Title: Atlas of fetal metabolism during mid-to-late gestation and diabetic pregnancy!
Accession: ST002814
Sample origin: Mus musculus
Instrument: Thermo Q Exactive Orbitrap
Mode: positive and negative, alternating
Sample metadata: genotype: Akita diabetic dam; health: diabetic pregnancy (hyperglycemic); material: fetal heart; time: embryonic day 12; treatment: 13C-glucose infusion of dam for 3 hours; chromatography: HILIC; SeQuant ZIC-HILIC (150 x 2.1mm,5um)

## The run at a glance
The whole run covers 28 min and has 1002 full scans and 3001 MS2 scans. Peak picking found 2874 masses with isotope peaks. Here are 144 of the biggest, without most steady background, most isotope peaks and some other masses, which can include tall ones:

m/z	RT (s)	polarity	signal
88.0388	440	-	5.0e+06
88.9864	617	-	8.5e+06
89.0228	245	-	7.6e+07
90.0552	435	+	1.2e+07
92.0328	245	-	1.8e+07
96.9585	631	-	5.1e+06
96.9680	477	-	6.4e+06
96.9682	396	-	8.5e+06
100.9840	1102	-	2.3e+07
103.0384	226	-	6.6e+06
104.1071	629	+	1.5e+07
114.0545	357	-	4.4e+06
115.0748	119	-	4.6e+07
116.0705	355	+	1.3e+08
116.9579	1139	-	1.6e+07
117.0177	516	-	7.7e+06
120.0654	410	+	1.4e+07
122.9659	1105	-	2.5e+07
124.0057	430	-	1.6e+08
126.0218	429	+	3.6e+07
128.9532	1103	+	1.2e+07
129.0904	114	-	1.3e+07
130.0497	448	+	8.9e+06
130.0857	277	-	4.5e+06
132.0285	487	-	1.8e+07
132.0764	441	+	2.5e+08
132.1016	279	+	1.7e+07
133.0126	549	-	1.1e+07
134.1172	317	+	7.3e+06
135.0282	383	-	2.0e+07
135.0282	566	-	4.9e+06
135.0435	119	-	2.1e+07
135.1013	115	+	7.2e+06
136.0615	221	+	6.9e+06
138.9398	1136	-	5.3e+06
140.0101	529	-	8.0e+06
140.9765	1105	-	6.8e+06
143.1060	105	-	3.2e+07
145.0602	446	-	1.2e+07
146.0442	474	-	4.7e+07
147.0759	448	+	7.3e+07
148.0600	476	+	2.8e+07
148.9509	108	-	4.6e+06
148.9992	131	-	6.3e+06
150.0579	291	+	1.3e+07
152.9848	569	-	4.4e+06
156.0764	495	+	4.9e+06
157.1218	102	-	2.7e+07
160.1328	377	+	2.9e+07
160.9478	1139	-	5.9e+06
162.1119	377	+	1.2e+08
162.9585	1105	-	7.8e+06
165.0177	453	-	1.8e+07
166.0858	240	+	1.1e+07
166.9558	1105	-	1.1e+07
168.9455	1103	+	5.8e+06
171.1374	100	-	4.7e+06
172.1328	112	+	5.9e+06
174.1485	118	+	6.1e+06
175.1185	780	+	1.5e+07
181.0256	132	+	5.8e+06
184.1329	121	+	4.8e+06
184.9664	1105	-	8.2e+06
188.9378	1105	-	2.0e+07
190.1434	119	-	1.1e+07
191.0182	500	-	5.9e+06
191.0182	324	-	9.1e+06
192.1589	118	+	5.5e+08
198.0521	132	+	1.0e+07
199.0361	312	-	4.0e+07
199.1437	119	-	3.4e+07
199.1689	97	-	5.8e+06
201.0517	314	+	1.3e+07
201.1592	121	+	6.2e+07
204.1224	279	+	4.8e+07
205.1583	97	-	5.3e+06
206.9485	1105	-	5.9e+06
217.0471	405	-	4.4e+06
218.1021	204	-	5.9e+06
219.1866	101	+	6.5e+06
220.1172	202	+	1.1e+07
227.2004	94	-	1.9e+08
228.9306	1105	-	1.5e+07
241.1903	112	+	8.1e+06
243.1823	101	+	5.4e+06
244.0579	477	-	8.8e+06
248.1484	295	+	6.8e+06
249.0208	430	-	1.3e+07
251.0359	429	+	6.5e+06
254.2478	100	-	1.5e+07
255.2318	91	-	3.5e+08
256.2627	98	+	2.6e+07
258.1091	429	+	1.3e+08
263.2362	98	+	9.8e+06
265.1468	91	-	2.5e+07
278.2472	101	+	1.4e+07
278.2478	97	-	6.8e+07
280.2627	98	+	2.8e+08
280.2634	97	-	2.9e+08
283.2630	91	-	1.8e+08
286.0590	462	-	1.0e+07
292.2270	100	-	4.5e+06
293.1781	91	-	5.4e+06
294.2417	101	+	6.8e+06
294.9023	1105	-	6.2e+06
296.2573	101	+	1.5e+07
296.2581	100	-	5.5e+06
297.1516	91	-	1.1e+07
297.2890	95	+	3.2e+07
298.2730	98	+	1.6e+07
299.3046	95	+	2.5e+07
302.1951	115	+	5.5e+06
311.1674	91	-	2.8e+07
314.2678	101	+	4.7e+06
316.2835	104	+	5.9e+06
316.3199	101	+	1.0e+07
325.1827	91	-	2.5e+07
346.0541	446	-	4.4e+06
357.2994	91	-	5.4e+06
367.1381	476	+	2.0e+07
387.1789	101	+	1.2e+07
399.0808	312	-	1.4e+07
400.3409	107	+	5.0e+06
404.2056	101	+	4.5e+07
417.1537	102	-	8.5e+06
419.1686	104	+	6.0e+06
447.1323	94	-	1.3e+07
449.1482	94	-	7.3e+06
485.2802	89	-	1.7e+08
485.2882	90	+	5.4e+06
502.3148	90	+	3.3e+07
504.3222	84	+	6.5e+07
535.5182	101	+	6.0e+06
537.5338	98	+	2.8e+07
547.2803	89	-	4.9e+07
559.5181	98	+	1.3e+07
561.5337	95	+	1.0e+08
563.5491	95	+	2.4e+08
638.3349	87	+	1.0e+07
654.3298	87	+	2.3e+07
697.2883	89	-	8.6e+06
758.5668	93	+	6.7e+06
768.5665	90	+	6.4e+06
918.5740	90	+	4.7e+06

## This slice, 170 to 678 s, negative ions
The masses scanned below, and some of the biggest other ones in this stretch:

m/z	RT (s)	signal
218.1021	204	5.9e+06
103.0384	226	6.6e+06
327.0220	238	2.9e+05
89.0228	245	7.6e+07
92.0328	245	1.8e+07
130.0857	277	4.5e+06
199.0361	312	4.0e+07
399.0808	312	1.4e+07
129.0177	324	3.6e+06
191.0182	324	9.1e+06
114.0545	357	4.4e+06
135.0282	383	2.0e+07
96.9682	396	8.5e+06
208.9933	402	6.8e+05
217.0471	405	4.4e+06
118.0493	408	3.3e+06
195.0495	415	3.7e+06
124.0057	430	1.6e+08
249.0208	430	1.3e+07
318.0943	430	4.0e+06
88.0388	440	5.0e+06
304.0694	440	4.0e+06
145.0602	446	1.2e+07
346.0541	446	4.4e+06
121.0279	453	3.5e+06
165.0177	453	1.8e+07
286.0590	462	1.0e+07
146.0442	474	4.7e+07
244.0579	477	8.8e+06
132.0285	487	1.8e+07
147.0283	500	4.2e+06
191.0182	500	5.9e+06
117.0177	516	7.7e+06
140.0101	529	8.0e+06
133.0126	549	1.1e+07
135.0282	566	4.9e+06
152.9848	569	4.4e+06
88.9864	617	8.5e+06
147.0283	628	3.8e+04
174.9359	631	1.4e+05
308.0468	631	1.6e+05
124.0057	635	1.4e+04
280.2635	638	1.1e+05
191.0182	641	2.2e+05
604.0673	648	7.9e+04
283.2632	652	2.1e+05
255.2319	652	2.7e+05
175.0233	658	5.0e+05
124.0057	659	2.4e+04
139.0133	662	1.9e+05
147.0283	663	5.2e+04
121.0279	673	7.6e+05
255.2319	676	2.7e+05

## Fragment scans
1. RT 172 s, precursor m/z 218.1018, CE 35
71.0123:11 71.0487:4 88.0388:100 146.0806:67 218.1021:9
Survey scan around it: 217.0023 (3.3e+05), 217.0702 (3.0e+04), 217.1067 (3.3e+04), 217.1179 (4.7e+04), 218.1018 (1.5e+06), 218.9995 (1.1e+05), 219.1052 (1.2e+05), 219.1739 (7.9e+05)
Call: C9H17NO5, seen as [M-H]-; assigned to pantothenic acid, CC(C)(CO)C(O)C(=O)NCCC(=O)O.

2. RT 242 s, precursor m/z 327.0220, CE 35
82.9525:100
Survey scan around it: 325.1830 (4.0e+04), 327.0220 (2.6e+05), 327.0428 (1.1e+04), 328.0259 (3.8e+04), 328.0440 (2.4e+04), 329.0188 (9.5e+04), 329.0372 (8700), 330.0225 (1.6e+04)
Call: Reads as inorganic or metal-containing ion. Estimated probability 0.65.

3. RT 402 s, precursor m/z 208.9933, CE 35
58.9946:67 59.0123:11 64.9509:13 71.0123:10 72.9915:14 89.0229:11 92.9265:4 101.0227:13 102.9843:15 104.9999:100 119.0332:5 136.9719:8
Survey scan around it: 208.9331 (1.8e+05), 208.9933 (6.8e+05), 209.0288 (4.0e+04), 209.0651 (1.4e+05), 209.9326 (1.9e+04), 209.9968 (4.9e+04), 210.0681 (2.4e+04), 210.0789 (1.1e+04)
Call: Tentative composition C6H9O4S2-. Some main peaks are unassigned, so the spectrum may be mixed.

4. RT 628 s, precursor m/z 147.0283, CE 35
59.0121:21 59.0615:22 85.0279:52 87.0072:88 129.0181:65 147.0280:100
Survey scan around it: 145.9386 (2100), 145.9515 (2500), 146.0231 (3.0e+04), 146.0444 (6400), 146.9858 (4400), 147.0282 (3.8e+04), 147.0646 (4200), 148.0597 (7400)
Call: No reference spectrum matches. No formula scored well. Losses from the precursor: H2O to 129.0181, C2H4O2 to 87.0072.

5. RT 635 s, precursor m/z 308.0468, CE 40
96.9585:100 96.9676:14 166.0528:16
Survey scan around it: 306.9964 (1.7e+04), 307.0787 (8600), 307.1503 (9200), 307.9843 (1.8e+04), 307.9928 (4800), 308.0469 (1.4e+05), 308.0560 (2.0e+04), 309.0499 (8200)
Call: Reads as inorganic or metal-containing ion. Estimated probability 0.80.

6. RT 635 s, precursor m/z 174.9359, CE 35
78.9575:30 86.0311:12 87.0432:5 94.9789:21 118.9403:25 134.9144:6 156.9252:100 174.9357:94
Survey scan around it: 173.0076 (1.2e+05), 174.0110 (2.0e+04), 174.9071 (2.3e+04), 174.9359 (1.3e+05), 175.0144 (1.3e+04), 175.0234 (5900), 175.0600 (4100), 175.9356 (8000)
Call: Reads as inorganic or metal-containing ion. Estimated probability 0.80.

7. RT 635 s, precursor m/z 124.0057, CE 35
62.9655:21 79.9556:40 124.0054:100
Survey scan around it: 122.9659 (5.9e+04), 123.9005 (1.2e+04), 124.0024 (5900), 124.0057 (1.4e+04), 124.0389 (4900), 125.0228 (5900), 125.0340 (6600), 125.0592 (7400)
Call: Reads as inorganic or metal-containing ion. This scan alone may not settle the call. Estimated probability 0.78. The spectrum may be mixed.

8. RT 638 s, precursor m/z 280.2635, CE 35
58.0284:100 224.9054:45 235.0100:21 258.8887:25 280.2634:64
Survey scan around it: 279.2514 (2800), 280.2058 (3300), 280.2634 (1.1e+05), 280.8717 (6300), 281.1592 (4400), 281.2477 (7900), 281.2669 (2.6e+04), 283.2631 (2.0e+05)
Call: Tentative composition C18H34NO-.

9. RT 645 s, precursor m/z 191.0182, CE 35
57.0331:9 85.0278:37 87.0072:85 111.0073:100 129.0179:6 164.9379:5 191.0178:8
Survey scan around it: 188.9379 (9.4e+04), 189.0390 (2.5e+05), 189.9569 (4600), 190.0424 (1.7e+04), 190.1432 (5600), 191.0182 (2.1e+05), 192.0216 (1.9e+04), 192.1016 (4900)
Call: Composition C6H7O7-; not identified further. This scan alone may not settle the call. Some main peaks are unassigned, so the spectrum may be mixed.

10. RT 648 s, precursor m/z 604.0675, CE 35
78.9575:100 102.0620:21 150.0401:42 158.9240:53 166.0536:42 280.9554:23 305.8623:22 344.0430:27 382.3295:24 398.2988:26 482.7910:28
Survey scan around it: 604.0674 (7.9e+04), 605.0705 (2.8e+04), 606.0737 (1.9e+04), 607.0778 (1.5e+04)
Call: Composition C16H24N5O16P2-; not identified further. Some main peaks are unassigned, so the spectrum may be mixed.

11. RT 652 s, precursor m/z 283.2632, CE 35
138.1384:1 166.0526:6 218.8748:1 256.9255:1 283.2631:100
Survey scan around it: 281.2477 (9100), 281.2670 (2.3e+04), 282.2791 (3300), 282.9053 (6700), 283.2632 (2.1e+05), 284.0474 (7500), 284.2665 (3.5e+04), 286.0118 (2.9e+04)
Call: Composition C18H35O2-; not identified further.

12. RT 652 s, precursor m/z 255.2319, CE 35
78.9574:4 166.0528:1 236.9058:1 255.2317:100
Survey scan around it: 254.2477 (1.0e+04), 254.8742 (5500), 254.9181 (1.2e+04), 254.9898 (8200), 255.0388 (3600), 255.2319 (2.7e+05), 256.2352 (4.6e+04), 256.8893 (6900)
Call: Tentative composition C16H31O2-.

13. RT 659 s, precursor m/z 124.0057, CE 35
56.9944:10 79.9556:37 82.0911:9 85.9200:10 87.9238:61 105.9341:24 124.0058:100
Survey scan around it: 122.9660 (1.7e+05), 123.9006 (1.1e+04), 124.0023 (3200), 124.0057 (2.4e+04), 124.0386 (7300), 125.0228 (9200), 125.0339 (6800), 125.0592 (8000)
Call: Reads as inorganic or metal-containing ion. This scan alone may not settle the call. Estimated probability 0.78. The spectrum may be mixed.

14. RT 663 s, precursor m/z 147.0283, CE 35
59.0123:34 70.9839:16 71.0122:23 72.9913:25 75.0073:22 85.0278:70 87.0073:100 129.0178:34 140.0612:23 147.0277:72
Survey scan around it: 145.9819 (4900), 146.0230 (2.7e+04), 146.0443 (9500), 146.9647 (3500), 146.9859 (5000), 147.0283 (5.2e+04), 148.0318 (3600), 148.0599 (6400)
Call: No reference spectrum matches. No formula scored well. Losses from the precursor: H2O to 129.0178, C2H4O2 to 87.0073.

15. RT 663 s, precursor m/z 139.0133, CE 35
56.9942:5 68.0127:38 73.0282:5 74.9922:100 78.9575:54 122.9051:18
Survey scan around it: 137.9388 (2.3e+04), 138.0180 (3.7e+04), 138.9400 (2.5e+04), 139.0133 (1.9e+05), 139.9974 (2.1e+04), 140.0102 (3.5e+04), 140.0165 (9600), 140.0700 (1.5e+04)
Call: Reads as inorganic or metal-containing ion. This scan alone may not settle the call. Estimated probability 0.78.

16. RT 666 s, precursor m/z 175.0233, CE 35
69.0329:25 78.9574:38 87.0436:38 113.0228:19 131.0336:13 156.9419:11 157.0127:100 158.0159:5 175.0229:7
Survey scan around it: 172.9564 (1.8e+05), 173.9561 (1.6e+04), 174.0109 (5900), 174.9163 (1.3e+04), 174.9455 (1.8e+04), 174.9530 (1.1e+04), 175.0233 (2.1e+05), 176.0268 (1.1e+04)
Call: Composition C6H7O6-; not identified further. This scan alone may not settle the call. Some main peaks are unassigned, so the spectrum may be mixed.

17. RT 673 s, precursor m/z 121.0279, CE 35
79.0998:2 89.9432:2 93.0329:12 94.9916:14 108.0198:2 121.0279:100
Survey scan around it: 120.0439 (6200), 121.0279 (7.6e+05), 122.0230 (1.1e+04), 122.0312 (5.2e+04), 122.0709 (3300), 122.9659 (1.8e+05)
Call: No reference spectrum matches. No formula scored well. Losses from the precursor: CO to 93.0329. Low-mass fragments fit 108.0198 C4H2N3O-.

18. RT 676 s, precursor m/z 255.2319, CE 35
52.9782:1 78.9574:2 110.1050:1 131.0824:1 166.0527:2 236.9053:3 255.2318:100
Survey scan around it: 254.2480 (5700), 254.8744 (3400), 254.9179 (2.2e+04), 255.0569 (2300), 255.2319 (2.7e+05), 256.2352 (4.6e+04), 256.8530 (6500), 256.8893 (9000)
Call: Ion C16H31O2-, likely [M-H]- of C16H32O2; structure open.

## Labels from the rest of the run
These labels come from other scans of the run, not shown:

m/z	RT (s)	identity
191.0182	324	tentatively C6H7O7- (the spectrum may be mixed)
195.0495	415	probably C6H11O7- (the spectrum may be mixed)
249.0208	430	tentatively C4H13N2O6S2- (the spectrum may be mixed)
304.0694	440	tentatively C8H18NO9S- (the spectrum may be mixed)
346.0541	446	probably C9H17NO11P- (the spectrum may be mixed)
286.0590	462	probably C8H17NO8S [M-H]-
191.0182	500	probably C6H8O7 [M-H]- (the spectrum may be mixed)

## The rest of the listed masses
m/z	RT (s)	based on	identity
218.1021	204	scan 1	likely pantothenic acid, C9H17NO5 [M-H]-
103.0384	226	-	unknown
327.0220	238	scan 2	probably an inorganic or metal-containing ion
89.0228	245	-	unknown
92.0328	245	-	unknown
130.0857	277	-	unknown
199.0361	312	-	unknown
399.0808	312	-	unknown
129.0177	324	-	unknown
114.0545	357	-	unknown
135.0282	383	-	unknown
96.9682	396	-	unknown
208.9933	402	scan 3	tentatively C6H9O4S2- (the spectrum may be mixed)
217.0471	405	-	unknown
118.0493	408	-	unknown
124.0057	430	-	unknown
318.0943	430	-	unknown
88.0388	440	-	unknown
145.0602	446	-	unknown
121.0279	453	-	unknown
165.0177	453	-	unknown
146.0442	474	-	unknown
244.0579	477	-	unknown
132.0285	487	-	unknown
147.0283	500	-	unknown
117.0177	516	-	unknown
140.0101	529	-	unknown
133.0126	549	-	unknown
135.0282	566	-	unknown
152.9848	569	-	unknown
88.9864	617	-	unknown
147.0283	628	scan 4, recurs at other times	unknown (perhaps background, or a peak's tail)
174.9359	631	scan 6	probably an inorganic or metal-containing ion
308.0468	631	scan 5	probably an inorganic or metal-containing ion
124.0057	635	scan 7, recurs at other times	probably an inorganic or metal-containing ion (perhaps background, or a peak's tail)
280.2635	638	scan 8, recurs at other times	tentatively C18H34NO- (perhaps background, or a peak's tail)
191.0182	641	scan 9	probably C6H7O7- (the spectrum may be mixed)
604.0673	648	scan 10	probably C16H24N5O16P2- (the spectrum may be mixed)
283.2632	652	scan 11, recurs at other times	probably C18H35O2- (perhaps background, or a peak's tail)
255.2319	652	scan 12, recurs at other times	tentatively C16H31O2- (perhaps background, or a peak's tail)
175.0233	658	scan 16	probably C6H7O6- (the spectrum may be mixed)
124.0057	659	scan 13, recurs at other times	probably an inorganic or metal-containing ion (perhaps background, or a peak's tail)
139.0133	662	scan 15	probably an inorganic or metal-containing ion
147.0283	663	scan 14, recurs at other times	unknown (perhaps background, or a peak's tail)
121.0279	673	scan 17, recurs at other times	unknown (perhaps background, or a peak's tail)
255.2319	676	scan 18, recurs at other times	probably C16H32O2 [M-H]- (perhaps background, or a peak's tail)